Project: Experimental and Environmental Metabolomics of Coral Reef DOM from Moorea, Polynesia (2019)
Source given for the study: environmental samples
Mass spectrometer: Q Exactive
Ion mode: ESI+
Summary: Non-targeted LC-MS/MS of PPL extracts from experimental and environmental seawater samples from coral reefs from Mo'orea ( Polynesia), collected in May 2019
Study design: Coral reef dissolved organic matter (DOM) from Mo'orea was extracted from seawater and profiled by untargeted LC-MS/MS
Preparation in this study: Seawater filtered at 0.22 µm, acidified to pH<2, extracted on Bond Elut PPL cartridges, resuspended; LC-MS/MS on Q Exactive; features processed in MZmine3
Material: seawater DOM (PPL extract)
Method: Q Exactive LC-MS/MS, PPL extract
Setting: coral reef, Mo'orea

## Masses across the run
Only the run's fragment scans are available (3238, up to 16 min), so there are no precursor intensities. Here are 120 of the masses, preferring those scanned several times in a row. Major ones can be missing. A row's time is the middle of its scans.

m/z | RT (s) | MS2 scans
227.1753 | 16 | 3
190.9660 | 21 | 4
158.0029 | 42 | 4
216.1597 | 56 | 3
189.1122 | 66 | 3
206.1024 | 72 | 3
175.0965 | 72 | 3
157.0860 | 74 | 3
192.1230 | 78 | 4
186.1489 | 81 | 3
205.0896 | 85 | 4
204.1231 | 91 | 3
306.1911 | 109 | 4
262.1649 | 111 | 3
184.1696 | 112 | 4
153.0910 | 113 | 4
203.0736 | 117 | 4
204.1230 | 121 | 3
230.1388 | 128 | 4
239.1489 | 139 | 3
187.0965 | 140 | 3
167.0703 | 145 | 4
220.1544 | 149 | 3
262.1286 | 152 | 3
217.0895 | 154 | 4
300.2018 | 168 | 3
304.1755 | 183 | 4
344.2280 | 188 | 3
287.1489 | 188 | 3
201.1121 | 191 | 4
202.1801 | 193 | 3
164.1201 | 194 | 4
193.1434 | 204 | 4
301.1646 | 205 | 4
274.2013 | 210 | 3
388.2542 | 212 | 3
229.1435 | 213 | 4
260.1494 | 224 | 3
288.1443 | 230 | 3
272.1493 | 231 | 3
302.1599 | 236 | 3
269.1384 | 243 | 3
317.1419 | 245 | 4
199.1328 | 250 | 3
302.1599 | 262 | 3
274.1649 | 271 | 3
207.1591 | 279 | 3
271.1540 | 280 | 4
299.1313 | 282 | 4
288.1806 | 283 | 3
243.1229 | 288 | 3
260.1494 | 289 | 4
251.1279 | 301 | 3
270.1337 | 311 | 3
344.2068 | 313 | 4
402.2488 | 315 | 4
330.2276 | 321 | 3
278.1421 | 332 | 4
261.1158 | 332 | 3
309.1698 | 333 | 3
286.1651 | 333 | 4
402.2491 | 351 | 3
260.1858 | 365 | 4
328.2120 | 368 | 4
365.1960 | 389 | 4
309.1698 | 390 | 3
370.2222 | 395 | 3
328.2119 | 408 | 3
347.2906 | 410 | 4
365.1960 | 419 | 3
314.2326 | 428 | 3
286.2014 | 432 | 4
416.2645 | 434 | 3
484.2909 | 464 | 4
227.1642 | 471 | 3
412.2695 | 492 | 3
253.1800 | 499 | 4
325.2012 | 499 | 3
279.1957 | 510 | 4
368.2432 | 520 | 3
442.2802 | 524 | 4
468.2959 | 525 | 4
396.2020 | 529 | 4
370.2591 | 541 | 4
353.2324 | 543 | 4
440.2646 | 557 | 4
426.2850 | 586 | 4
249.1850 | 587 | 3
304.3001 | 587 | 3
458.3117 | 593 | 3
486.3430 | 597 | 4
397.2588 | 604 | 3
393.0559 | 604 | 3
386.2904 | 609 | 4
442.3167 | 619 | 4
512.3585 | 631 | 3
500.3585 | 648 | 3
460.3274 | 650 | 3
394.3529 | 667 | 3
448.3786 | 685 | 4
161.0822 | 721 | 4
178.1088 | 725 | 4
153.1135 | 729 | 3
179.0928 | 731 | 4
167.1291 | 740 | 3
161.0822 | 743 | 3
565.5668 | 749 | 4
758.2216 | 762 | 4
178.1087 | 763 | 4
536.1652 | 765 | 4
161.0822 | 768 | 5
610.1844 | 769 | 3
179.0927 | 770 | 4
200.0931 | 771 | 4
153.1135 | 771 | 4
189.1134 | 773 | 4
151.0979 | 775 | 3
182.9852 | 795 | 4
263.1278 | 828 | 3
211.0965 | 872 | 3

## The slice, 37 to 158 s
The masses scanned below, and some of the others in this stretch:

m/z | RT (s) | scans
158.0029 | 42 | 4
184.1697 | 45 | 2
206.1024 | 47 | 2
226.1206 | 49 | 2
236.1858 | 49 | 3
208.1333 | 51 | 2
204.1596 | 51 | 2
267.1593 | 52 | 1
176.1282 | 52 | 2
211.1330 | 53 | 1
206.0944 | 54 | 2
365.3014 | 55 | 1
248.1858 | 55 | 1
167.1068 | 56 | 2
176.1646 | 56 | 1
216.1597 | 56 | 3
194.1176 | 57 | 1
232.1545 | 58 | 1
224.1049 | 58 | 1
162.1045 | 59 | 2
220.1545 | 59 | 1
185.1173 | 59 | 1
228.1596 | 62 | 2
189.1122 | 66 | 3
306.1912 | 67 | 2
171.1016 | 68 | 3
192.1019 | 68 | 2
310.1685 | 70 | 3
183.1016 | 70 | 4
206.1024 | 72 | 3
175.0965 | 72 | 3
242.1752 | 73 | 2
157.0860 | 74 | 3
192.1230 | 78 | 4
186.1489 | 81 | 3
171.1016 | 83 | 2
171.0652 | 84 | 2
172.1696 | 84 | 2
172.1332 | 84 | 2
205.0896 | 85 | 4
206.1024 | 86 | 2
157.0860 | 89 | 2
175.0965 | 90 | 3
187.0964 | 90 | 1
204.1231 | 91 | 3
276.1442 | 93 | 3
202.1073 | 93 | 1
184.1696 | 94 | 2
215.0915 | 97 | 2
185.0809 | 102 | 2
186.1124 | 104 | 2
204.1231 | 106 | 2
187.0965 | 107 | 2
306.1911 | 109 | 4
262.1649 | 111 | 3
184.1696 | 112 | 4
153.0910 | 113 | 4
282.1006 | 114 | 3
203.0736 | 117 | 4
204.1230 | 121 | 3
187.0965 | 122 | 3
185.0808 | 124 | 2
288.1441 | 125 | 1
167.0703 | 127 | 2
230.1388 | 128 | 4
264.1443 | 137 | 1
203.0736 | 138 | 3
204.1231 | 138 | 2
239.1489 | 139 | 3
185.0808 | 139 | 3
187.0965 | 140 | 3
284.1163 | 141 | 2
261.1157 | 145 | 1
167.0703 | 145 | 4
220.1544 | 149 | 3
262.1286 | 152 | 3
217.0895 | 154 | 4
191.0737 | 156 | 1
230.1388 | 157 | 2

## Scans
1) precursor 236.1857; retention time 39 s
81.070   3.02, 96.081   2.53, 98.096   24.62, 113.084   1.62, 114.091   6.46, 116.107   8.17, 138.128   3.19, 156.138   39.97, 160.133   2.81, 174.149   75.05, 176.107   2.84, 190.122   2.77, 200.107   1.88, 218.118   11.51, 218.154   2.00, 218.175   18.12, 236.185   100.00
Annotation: C11H26NO4+; most likely C11H25NO4 as [M+H]+. No structure assigned. Confidence 0.98.
Structure candidates for C11H25NO4 [M+H]+, most likely first: 0.38 CC(O)CN(CC(C)O)CC(C)OCCO; 0.62 other
Peak formulas, by exact mass: 81.070: C6H9+; 98.096: C6H12N+; 114.091: C6H12NO+; 116.107: C6H14NO+; 138.128: C9H16N+; 156.138: C9H18NO+; 174.149: C9H20NO2+ (loss of C2H6O2); 218.175: C11H24NO3+ (loss of H2O); 236.185: precursor

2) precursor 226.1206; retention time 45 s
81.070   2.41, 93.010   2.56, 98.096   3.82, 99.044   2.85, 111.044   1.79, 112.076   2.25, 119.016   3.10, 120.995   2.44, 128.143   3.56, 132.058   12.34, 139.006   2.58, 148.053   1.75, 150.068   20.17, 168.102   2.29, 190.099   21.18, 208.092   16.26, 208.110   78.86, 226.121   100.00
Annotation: Best ion formula, uncertain: C10H21KNO2+. Another ion of the same compound would help confirm this. Confidence 0.70.
Peak formulas, by exact mass: 98.096: C6H12N+; 128.143: C8H18N+ (loss of C2H3KO2); 150.068: C7H13KN+ (loss of C3H8O2); 190.099: C10H17KN+ (loss of 2 H2O); 208.110: C10H19KNO+ (loss of H2O); 226.121: precursor

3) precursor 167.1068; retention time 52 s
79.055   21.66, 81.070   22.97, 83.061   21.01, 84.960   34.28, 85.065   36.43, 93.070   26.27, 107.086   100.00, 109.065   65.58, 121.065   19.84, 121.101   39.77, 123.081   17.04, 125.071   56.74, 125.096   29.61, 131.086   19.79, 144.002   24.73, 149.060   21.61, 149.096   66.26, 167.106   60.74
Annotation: Ion formula C10H15O2+; adduct and structure open. Confidence 1.00.
Peak formulas, by exact mass: 79.055: C6H7+ (loss of C4H8O2); 81.070: C6H9+ (loss of C4H6O2); 85.065: C5H9O+ (loss of C5H6O); 93.070: C7H9+ (loss of C3H6O2); 107.086: C8H11+ (loss of C2H4O2); 109.065: C7H9O+ (loss of C3H6O)

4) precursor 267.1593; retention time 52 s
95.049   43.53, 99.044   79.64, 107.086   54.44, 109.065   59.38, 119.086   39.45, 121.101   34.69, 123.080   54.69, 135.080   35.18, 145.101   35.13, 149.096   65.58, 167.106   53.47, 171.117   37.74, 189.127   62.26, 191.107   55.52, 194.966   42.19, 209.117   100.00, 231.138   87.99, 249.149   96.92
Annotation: Ion formula C15H23O4+; adduct and structure open. Confidence 1.00.
Peak formulas, by exact mass: 95.049: C6H7O+; 99.044: C5H7O2+; 107.086: C8H11+; 109.065: C7H9O+; 119.086: C9H11+; 171.117: C13H15+; 189.127: C13H17O+ (loss of C2H6O3); 191.107: C12H15O2+ (loss of C3H8O2); 209.117: C12H17O3+ (loss of C3H6O); 231.138: C15H19O2+ (loss of 2 H2O); 249.149: C15H21O3+ (loss of H2O)

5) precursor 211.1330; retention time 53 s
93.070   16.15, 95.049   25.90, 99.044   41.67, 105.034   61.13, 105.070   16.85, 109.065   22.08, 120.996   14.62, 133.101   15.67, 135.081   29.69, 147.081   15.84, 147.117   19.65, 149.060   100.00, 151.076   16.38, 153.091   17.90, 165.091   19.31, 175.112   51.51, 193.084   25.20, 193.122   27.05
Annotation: Ion formula C12H19O3+; adduct and structure open. Confidence 1.00.
Peak formulas, by exact mass: 93.070: C7H9+; 95.049: C6H7O+; 99.044: C5H7O2+; 105.034: C7H5O+; 105.070: C8H9+; 109.065: C7H9O+; 147.081: C10H11O+; 149.060: C9H9O2+; 151.076: C9H11O2+ (loss of C3H8O); 175.112: C12H15O+ (loss of 2 H2O); 193.122: C12H17O2+ (loss of H2O)

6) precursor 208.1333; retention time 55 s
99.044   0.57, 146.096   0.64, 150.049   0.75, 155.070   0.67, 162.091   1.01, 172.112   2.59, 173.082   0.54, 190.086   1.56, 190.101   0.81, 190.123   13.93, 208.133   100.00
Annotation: Ion formula C12H18NO2+; adduct and structure open. Confidence 1.00.
Peak formulas, by exact mass: 99.044: C5H7O2+; 146.096: C10H12N+ (loss of C2H6O2); 162.091: C10H12NO+ (loss of C2H6O); 172.112: C12H14N+ (loss of 2 H2O); 190.123: C12H16NO+ (loss of H2O); 208.133: precursor

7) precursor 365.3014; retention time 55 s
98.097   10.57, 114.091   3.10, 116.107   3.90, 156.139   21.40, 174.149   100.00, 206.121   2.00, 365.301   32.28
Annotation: C18H41N2O5+; most likely C18H40N2O5 as [M+H]+. No structure assigned. Confidence 0.99.
Structure candidates for C18H40N2O5 [M+H]+, most likely first: 0.42 CC(O)CN(CC(C)O)CC(C)OC(C)CN(CC(C)O)CC(C)O; 0.08 CC(O)CN(CC(C)O)C(C)COCC(C)N(CC(C)O)CC(C)O (in silico); 0.50 other
Peak formulas, by exact mass: 98.097: C6H12N+; 156.139: C9H18NO+; 174.149: C9H20NO2+; 365.301: precursor

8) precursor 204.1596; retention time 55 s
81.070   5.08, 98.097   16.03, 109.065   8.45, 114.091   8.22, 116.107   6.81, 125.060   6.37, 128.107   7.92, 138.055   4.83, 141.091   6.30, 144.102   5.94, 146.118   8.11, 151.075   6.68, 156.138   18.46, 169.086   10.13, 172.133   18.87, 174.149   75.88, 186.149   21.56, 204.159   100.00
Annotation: Ion formula C10H22NO3+; adduct and structure open. Confidence 0.99.
Peak formulas, by exact mass: 81.070: C6H9+; 98.097: C6H12N+; 109.065: C7H9O+; 114.091: C6H12NO+ (loss of C4H10O2); 116.107: C6H14NO+ (loss of C4H8O2); 128.107: C7H14NO+ (loss of C3H8O2); 141.091: C8H13O2+; 144.102: C7H14NO2+ (loss of C3H8O); 146.118: C7H16NO2+ (loss of C3H6O); 156.138: C9H18NO+ (loss of CH4O2); 172.133: C9H18NO2+ (loss of CH4O); 174.149: C9H20NO2+ (loss of CH2O); 186.149: C10H20NO2+ (loss of H2O); 204.159: precursor

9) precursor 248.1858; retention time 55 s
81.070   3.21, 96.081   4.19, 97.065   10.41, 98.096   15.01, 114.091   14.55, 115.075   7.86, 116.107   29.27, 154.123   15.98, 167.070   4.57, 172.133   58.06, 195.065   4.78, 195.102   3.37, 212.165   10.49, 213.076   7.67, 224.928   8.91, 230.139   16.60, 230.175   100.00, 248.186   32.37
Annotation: C12H26NO4+; most likely C12H25NO4 as [M+H]+. No structure assigned. Confidence 0.97.
Structure candidates for C12H25NO4 [M+H]+, most likely first: 0.14 6-[bis(2-hydroxypropyl)amino]hexanoic acid, CC(O)CN(CCCCCC(=O)O)CC(C)O; 0.86 other
Peak formulas, by exact mass: 96.081: C6H10N+; 97.065: C6H9O+; 98.096: C6H12N+; 114.091: C6H12NO+; 115.075: C6H11O2+; 116.107: C6H14NO+; 154.123: C9H16NO+; 172.133: C9H18NO2+ (loss of C3H8O2); 212.165: C12H22NO2+ (loss of 2 H2O); 230.175: C12H24NO3+ (loss of H2O); 248.186: precursor

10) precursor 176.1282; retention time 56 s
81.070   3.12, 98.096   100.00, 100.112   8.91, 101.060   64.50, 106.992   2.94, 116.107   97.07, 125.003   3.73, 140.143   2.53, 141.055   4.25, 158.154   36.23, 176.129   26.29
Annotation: C8H18NO3+; most likely C8H17NO3 as [M+H]+. No structure assigned. Confidence 0.88.
Peak formulas, by exact mass: 98.096: C6H12N+ (loss of C2H6O3); 100.112: C6H14N+ (loss of C2H4O3); 101.060: C5H9O2+ (loss of C3H9NO); 116.107: C6H14NO+ (loss of C2H4O2); 176.129: precursor

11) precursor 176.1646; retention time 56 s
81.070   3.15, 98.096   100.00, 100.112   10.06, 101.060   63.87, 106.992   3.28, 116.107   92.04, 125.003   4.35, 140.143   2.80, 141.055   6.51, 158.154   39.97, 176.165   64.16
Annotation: C9H22NO2+; most likely C9H21NO2 as [M+H]+. No structure assigned. Confidence 0.98. Likely class: Organonitrogen compounds.
Structure candidates for C9H21NO2 [M+H]+, most likely first: 0.13 1-[2-hydroxypropyl(propyl)amino]propan-2-ol, CCCN(CC(C)O)CC(C)O; 0.87 other
Peak formulas, by exact mass: 98.096: C6H12N+; 100.112: C6H14N+ (loss of C3H8O2); 116.107: C6H14NO+ (loss of C3H8O); 158.154: C9H20NO+ (loss of H2O); 176.165: precursor

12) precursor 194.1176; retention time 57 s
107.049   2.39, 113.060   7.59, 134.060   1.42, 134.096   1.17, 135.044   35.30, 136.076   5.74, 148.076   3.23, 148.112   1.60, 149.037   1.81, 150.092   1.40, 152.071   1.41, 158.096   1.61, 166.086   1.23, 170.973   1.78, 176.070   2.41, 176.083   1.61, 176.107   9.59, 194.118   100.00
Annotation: C11H16NO2+; most likely C11H15NO2 as [M+H]+. No structure assigned. Confidence 0.83.
Structure candidates for C11H15NO2 [M+H]+, most likely first: 0.13 2-phenyl-2-(propylamino)acetic acid, CCCNC(C(=O)O)c1ccccc1; 0.07 2-phenyl-2-(trimethylazaniumyl)acetate, C[N+](C)(C)C(C(=O)[O-])c1ccccc1; 0.80 other
Peak formulas, by exact mass: 107.049: C7H7O+ (loss of C4H9NO); 113.060: C6H9O2+ (loss of C5H7N); 134.060: C8H8NO+ (loss of C3H8O); 135.044: C8H7O2+ (loss of C3H9N); 136.076: C8H10NO+ (loss of C3H6O); 148.076: C9H10NO+ (loss of C2H6O); 148.112: C10H14N+ (loss of CH2O2); 152.071: C8H10NO2+ (loss of C3H6); 158.096: C11H12N+ (loss of 2 H2O); 176.107: C11H14NO+ (loss of H2O); 194.118: precursor

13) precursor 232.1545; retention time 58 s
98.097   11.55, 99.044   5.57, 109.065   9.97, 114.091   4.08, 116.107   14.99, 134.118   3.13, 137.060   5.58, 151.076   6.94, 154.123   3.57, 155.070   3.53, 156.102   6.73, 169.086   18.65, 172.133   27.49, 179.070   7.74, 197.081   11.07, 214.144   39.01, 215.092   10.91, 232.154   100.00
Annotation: Ion formula C11H22NO4+; adduct and structure open. Confidence 0.99.
Peak formulas, by exact mass: 98.097: C6H12N+; 99.044: C5H7O2+; 109.065: C7H9O+; 114.091: C6H12NO+; 116.107: C6H14NO+; 134.118: C6H16NO2+ (loss of C5H6O2); 137.060: C8H9O2+; 151.076: C9H11O2+; 154.123: C9H16NO+ (loss of C2H6O3); 155.070: C8H11O3+; 156.102: C8H14NO2+ (loss of C3H8O2); 169.086: C9H13O3+; 172.133: C9H18NO2+ (loss of C2H4O2); 214.144: C11H20NO3+ (loss of H2O); 232.154: precursor

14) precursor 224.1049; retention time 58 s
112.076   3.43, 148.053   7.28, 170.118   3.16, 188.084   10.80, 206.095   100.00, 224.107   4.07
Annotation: Best ion formula, uncertain: C10H19KNO2+. Another ion of the same compound would help confirm this. Confidence 0.78.
Peak formulas, by exact mass: 148.053: C7H11KN+ (loss of C3H8O2); 188.084: C10H15KN+ (loss of 2 H2O); 206.095: C10H17KNO+ (loss of H2O); 224.107: precursor

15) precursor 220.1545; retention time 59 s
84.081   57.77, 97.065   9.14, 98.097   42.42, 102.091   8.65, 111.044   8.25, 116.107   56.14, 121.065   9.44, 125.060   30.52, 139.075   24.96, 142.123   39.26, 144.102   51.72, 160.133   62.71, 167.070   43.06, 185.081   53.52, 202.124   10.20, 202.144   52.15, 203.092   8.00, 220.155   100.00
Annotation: Ion formula C10H22NO4+; adduct and structure open. Confidence 1.00.
Peak formulas, by exact mass: 84.081: C5H10N+; 97.065: C6H9O+; 98.097: C6H12N+; 102.091: C5H12NO+; 111.044: C6H7O2+; 116.107: C6H14NO+; 139.075: C8H11O2+; 142.123: C8H16NO+ (loss of C2H6O3); 144.102: C7H14NO2+ (loss of C3H8O2); 160.133: C8H18NO2+ (loss of C2H4O2); 202.144: C10H20NO3+ (loss of H2O); 220.155: precursor

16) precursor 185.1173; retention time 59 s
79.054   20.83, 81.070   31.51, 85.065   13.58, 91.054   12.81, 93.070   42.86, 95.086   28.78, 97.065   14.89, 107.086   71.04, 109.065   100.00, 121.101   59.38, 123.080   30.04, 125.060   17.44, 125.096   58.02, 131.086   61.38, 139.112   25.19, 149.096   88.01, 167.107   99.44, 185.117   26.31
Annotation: C10H17O3+; most likely C10H16O3 as [M+H]+. No structure assigned. Confidence 0.89.
Structure candidates for C10H16O3 [M+H]+, most likely first: 0.14 3-isopropenyl-6-oxoheptanoic acid, C=C(C)C(CCC(C)=O)CC(=O)O; 0.86 other
Peak formulas, by exact mass: 79.054: C6H7+; 81.070: C6H9+; 85.065: C5H9O+; 91.054: C7H7+; 93.070: C7H9+ (loss of C3H8O3); 95.086: C7H11+ (loss of C3H6O3); 97.065: C6H9O+ (loss of C4H8O2); 107.086: C8H11+ (loss of C2H6O3); 109.065: C7H9O+ (loss of C3H8O2); 139.112: C9H15O+ (loss of CH2O2); 185.117: precursor

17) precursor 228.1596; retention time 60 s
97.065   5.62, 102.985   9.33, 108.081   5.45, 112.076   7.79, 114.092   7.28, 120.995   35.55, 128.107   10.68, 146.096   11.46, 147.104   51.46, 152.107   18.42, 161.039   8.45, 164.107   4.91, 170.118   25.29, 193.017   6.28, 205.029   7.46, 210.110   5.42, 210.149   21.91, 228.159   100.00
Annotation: Ion formula C12H22NO3+; adduct and structure open. Another ion of the same compound would help confirm this. Confidence 0.95.
Peak formulas, by exact mass: 97.065: C6H9O+; 152.107: C9H14NO+ (loss of C3H8O2); 164.107: C10H14NO+; 170.118: C9H16NO2+ (loss of C3H6O); 210.149: C12H20NO2+ (loss of H2O); 228.159: precursor

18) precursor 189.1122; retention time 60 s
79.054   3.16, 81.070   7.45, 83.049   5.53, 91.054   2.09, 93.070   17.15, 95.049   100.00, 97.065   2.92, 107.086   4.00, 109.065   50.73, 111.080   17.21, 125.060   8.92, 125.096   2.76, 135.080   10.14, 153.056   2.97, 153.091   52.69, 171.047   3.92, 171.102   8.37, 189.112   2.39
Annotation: C9H17O4+; most likely C9H16O4 as [M+H]+. No structure assigned. Confidence 0.88.
Peak formulas, by exact mass: 81.070: C6H9+; 83.049: C5H7O+; 93.070: C7H9+; 95.049: C6H7O+; 107.086: C8H11+; 109.065: C7H9O+; 111.080: C7H11O+ (loss of C2H6O3); 171.102: C9H15O3+ (loss of H2O); 189.112: precursor

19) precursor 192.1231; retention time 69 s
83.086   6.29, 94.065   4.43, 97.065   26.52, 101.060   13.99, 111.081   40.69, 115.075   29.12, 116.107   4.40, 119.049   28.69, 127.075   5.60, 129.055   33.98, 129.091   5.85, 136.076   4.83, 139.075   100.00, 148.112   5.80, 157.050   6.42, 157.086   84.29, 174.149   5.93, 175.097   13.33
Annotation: Ion formula C8H18NO4+; adduct and structure open. Confidence 1.00.
Peak formulas, by exact mass: 83.086: C6H11+; 97.065: C6H9O+; 101.060: C5H9O2+ (loss of C3H9NO2); 111.081: C7H11O+; 115.075: C6H11O2+ (loss of C2H7NO2); 129.055: C6H9O3+; 129.091: C7H13O2+ (loss of CH5NO2); 139.075: C8H11O2+ (loss of 2 H2O + NH3); 157.086: C8H13O3+ (loss of H2O + NH3); 175.097: C8H15O4+ (loss of NH3)

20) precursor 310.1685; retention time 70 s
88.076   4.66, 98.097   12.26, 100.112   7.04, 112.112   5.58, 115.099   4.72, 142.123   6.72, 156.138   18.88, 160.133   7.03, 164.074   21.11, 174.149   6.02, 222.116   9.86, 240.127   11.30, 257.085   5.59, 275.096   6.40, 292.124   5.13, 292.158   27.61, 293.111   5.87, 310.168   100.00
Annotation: C13H28NO5S+ fits the precursor's mass; [M+H]+ of C13H27NO5S. Structure not assigned.
Peak formulas, by exact mass: 88.076: C4H10NO+; 98.097: C6H12N+; 100.112: C6H14N+; 112.112: C7H14N+; 142.123: C8H16NO+; 156.138: C9H18NO+; 160.133: C8H18NO2+; 164.074: C6H14NO2S+; 174.149: C9H20NO2+; 222.116: C9H20NO3S+ (loss of C4H8O2); 240.127: C9H22NO4S+ (loss of C4H6O); 292.158: C13H26NO4S+ (loss of H2O); 310.168: precursor

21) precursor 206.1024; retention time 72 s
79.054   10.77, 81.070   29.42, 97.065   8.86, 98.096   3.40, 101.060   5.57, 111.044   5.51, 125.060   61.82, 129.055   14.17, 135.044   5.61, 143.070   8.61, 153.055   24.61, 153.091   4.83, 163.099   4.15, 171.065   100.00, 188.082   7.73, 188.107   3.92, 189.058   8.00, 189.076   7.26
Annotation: C8H16NO5+; most likely C8H12O5 as [M+NH4]+. No structure assigned. Confidence 0.99.
Peak formulas, by exact mass: 79.054: C6H7+; 81.070: C6H9+; 97.065: C6H9O+; 101.060: C5H9O2+; 111.044: C6H7O2+; 129.055: C6H9O3+ (loss of C2H7NO2); 135.044: C8H7O2+; 143.070: C7H11O3+ (loss of CH5NO2); 153.055: C8H9O3+ (loss of 2 H2O + NH3); 171.065: C8H11O4+ (loss of H2O + NH3); 189.076: C8H13O5+ (loss of NH3)

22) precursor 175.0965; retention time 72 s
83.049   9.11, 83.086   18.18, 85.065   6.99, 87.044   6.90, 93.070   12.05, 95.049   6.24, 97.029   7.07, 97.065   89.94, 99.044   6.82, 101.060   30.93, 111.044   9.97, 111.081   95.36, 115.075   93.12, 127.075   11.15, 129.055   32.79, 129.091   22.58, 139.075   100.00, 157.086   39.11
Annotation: Level 3: related to the [M+H]+ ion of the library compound, CC=CC(CC(=O)O)CC(=O)O, with +H2 (+2.0157 Da). Ion C8H15O4+, neutral C8H14O4. The scaffold is a hypothesis.
Peak formulas, by exact mass: 83.049: C5H7O+ (loss of C3H8O3); 83.086: C6H11+ (loss of C2H4O4); 85.065: C5H9O+ (loss of C3H6O3); 87.044: C4H7O2+ (loss of C4H8O2); 93.070: C7H9+; 95.049: C6H7O+; 97.029: C5H5O2+; 97.065: C6H9O+ (loss of C2H6O3); 99.044: C5H7O2+ (loss of C3H8O2); 111.081: C7H11O+ (loss of CH2O2 + H2O); 115.075: C6H11O2+ (loss of C2H4O2); 129.091: C7H13O2+ (loss of CH2O2); 139.075: C8H11O2+ (loss of 2 H2O); 157.086: C8H13O3+ (loss of H2O)

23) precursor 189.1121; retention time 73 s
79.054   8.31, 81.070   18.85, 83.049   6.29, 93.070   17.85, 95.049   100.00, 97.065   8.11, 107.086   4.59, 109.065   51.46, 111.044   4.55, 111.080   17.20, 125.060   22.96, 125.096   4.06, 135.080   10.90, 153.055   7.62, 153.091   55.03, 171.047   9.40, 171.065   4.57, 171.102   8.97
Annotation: C9H17O4+; most likely C9H16O4 as [M+H]+. No structure assigned. Confidence 0.87.
Peak formulas, by exact mass: 79.054: C6H7+; 81.070: C6H9+; 83.049: C5H7O+; 93.070: C7H9+; 95.049: C6H7O+; 97.065: C6H9O+ (loss of C3H8O3); 107.086: C8H11+; 109.065: C7H9O+; 111.044: C6H7O2+; 111.080: C7H11O+ (loss of C2H6O3); 171.102: C9H15O3+ (loss of H2O)

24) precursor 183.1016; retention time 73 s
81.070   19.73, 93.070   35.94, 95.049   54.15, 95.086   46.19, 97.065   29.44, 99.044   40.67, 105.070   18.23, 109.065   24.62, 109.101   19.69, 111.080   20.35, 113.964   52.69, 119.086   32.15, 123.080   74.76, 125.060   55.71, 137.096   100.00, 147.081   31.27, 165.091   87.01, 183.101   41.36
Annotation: Ion formula C10H15O3+; adduct and structure open. Confidence 1.00.
Peak formulas, by exact mass: 81.070: C6H9+; 93.070: C7H9+ (loss of C3H6O3); 95.049: C6H7O+ (loss of C4H8O2); 95.086: C7H11+ (loss of C3H4O3); 97.065: C6H9O+ (loss of C4H6O2); 99.044: C5H7O2+ (loss of C5H8O); 105.070: C8H9+ (loss of C2H6O3); 109.065: C7H9O+ (loss of C3H6O2); 109.101: C8H13+ (loss of C2H2O3); 111.080: C7H11O+ (loss of C3H4O2); 119.086: C9H11+ (loss of CH2O2 + H2O); 147.081: C10H11O+ (loss of 2 H2O); 183.101: precursor

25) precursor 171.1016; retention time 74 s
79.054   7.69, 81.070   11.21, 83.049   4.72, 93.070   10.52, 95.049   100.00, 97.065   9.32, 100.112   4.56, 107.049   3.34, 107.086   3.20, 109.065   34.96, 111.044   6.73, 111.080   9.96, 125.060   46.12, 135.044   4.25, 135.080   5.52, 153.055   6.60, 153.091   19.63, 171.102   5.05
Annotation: This mass peaks at the same time as that of scan 18, and the two masses fit one molecule, C9H16O4, as [M+H]+ there and [M+H-H2O]+ here. The ion is then C9H15O3+.
Peak formulas, by exact mass: 79.054: C6H7+ (loss of C3H8O3); 81.070: C6H9+ (loss of C3H6O3); 83.049: C5H7O+ (loss of C4H8O2); 93.070: C7H9+ (loss of C2H6O3); 95.049: C6H7O+ (loss of C3H8O2); 97.065: C6H9O+ (loss of C3H6O2); 109.065: C7H9O+ (loss of C2H6O2); 111.044: C6H7O2+ (loss of C3H8O); 111.080: C7H11O+ (loss of C2H4O2); 171.102: precursor

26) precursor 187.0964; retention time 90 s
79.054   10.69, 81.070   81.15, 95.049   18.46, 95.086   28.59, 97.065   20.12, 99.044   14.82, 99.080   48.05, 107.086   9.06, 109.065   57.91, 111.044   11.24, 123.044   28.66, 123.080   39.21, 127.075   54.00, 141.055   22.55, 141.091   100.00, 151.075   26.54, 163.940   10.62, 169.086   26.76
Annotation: Ion formula C9H15O4+; adduct and structure open. Confidence 1.00.
Peak formulas, by exact mass: 79.054: C6H7+; 81.070: C6H9+; 95.049: C6H7O+ (loss of C3H8O3); 95.086: C7H11+ (loss of C2H4O4); 97.065: C6H9O+ (loss of C3H6O3); 99.044: C5H7O2+ (loss of C4H8O2); 99.080: C6H11O+ (loss of C3H4O3); 107.086: C8H11+ (loss of CH4O4); 109.065: C7H9O+ (loss of C2H6O3); 111.044: C6H7O2+ (loss of C3H8O2); 123.044: C7H7O2+; 141.055: C7H9O3+ (loss of C2H6O); 141.091: C8H13O2+ (loss of CH2O2); 151.075: C9H11O2+ (loss of 2 H2O); 169.086: C9H13O3+ (loss of H2O)

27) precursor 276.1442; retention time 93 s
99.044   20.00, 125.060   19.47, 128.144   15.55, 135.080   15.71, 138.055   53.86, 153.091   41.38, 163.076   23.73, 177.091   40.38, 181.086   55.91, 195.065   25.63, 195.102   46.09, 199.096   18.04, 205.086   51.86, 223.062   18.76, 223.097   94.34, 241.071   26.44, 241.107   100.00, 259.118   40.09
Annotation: Ion formula C12H22NO6+; adduct and structure open. Confidence 1.00.
Peak formulas, by exact mass: 99.044: C5H7O2+; 163.076: C10H11O2+; 177.091: C11H13O2+; 181.086: C10H13O3+; 195.065: C10H11O4+; 195.102: C11H15O3+; 199.096: C10H15O4+ (loss of C2H7NO2); 205.086: C12H13O3+; 223.097: C12H15O4+ (loss of 2 H2O + NH3); 241.107: C12H17O5+ (loss of H2O + NH3); 259.118: C12H19O6+ (loss of NH3)

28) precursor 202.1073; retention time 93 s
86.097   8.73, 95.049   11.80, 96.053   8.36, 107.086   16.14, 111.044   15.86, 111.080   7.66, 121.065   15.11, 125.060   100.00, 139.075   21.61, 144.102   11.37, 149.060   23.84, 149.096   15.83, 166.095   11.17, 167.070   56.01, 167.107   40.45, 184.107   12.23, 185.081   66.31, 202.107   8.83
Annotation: C9H16NO4+; most likely C9H12O4 as [M+NH4]+. No structure assigned. Confidence 0.92.
Peak formulas, by exact mass: 95.049: C6H7O+; 107.086: C8H11+ (loss of CH5NO4); 111.044: C6H7O2+ (loss of C3H9NO2); 111.080: C7H11O+ (loss of C2H5NO3); 139.075: C8H11O2+ (loss of CH5NO2); 149.060: C9H9O2+ (loss of 2 H2O + NH3); 167.070: C9H11O3+ (loss of H2O + NH3); 185.081: C9H13O4+ (loss of NH3); 202.107: precursor

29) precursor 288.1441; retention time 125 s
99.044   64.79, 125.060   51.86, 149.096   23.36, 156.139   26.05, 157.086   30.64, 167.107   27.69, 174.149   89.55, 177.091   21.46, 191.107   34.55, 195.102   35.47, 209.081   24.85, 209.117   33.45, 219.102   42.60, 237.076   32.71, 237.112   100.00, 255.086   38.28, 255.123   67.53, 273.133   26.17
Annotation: Best ion formula, uncertain: C13H22NO6+. Confidence 0.59.
Peak formulas, by exact mass: 99.044: C5H7O2+; 156.139: C9H18NO+; 157.086: C8H13O3+; 174.149: C9H20NO2+; 177.091: C11H13O2+; 191.107: C12H15O2+; 195.102: C11H15O3+ (loss of C2H7NO3); 209.081: C11H13O4+; 209.117: C12H17O3+ (loss of CH5NO3)

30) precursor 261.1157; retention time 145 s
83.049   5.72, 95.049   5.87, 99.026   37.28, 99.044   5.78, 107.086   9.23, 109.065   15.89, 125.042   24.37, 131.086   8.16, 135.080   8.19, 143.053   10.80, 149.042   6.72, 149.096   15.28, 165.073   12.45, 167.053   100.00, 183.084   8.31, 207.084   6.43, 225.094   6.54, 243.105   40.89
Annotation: Best ion formula, uncertain: C12H21O4S+. Confidence 0.72.
Peak formulas, by exact mass: 83.049: C5H7O+; 95.049: C6H7O+; 99.026: C5H7S+; 99.044: C5H7O2+; 107.086: C8H11+; 109.065: C7H9O+; 125.042: C7H9S+; 143.053: C7H11OS+; 149.042: C9H9S+; 165.073: C10H13S+; 167.053: C9H11OS+; 183.084: C10H15OS+ (loss of C2H6O3); 207.084: C12H15OS+ (loss of 3 H2O); 225.094: C12H17O2S+ (loss of 2 H2O); 243.105: C12H19O3S+ (loss of H2O)

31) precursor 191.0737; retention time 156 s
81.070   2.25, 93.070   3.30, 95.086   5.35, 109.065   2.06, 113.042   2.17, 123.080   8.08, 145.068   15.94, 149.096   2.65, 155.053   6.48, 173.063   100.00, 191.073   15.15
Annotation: Ion formula C8H15O3S+; adduct and structure open. Confidence 1.00.
Peak formulas, by exact mass: 95.086: C7H11+ (loss of CH4O3S); 145.068: C7H13OS+ (loss of CH2O2); 155.053: C8H11OS+ (loss of 2 H2O); 173.063: C8H13O2S+ (loss of H2O); 191.073: precursor

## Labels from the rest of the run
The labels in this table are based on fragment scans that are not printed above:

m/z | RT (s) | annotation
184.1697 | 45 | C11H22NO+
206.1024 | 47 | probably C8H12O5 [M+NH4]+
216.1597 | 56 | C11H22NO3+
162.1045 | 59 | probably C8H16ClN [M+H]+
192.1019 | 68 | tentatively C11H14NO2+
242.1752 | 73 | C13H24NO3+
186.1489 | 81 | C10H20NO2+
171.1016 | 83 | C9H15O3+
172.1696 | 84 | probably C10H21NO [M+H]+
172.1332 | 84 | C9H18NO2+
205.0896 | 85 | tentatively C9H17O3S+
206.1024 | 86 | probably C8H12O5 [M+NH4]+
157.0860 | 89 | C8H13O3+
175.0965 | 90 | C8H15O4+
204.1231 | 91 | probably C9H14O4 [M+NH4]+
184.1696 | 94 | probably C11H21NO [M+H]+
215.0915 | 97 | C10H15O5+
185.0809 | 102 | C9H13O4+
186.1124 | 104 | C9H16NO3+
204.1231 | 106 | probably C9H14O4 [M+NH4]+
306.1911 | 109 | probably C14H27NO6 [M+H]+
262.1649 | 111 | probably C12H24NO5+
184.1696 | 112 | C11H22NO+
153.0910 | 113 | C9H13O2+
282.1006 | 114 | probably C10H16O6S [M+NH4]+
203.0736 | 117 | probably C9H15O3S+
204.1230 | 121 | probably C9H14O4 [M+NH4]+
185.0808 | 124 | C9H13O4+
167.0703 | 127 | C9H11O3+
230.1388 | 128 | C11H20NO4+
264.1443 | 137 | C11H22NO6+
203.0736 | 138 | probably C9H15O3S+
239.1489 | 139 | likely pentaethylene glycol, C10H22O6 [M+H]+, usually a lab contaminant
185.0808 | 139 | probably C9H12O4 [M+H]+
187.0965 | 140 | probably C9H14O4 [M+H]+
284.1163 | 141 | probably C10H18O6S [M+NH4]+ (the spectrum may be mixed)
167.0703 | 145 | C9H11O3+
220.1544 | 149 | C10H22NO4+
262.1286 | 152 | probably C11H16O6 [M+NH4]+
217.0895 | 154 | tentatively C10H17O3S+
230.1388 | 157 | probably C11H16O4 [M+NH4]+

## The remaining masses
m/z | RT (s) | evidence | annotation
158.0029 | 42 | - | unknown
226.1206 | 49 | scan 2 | tentatively C10H21KNO2+
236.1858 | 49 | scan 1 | probably C11H25NO4 [M+H]+
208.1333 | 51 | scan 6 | C12H18NO2+
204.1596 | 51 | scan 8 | C10H22NO3+
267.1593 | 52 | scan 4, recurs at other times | C15H23O4+ (perhaps background, or a peak's tail)
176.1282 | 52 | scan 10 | probably C8H17NO3 [M+H]+
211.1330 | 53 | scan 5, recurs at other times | C12H19O3+ (perhaps background, or a peak's tail)
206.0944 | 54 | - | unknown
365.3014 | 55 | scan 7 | probably C18H40N2O5 [M+H]+
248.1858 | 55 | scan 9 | probably C12H25NO4 [M+H]+
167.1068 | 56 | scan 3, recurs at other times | C10H15O2+ (perhaps background, or a peak's tail)
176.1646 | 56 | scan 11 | probably C9H21NO2 [M+H]+
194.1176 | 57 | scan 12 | probably C11H15NO2 [M+H]+
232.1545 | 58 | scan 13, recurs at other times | C11H22NO4+ (perhaps background, or a peak's tail)
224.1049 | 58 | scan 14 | tentatively C10H19KNO2+
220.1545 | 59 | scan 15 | C10H22NO4+
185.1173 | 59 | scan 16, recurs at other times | probably C10H16O3 [M+H]+ (perhaps background, or a peak's tail)
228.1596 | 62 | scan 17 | probably C12H22NO3+
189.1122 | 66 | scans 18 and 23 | probably C9H16O4 [M+H]+
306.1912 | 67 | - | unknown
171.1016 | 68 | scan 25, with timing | probably [M+H-H2O]+ of the molecule that gives 189.1122 (C9H16O4)
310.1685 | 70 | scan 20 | probably C13H27NO5S [M+H]+
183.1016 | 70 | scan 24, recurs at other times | C10H15O3+ (perhaps background, or a peak's tail)
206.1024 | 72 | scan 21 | probably C8H12O5 [M+NH4]+
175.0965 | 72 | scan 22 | probably C8H14O4 [M+H]+
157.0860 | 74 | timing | probably [M+H-H2O]+ of the molecule that gives 175.0965 (C8H14O4)
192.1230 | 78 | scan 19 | C8H18NO4+
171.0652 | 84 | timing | probably [M+H-H2O]+ of the molecule that gives 206.1024 (C8H12O5)
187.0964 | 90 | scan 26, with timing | probably [M+H]+ of the molecule that gives 204.1231 (C9H14O4)
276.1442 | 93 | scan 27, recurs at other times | C12H22NO6+ (perhaps background, or a peak's tail)
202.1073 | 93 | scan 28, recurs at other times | probably C9H12O4 [M+NH4]+ (perhaps background, or a peak's tail)
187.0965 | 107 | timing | probably [M+H]+ of the molecule that gives 204.1231 (C9H14O4)
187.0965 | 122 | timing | probably [M+H]+ of the molecule that gives 204.1230 (C9H14O4)
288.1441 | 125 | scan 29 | tentatively C13H22NO6+
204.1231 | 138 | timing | probably [M+NH4]+ of the molecule that gives 187.0965 (C9H14O4)
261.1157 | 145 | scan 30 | tentatively C12H21O4S+
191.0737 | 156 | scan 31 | C8H15O3S+

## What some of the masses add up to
- At 66 s, 2 masses probably come from one molecule, C9H16O4: 189.1122 [M+H]+ and 171.1016 [M+H-H2O]+.
- At 72 s, 2 masses probably come from one molecule, C8H14O4: 175.0965 [M+H]+ and 157.0860 [M+H-H2O]+.
- At 86 s, 2 masses probably come from one molecule, C8H12O5: 206.1024 [M+NH4]+ and 171.0652 [M+H-H2O]+.
- At 91 s, 2 masses probably come from one molecule, C9H14O4: 204.1231 [M+NH4]+ and 187.0964 [M+H]+.
- At 106 s, 2 masses probably come from one molecule, C9H14O4: 204.1231 [M+NH4]+ and 187.0965 [M+H]+.
- At 121 s, 2 masses probably come from one molecule, C9H14O4: 204.1230 [M+NH4]+ and 187.0965 [M+H]+.
- At 140 s, 2 masses probably come from one molecule, C9H14O4: 187.0965 [M+H]+ and 204.1231 [M+NH4]+.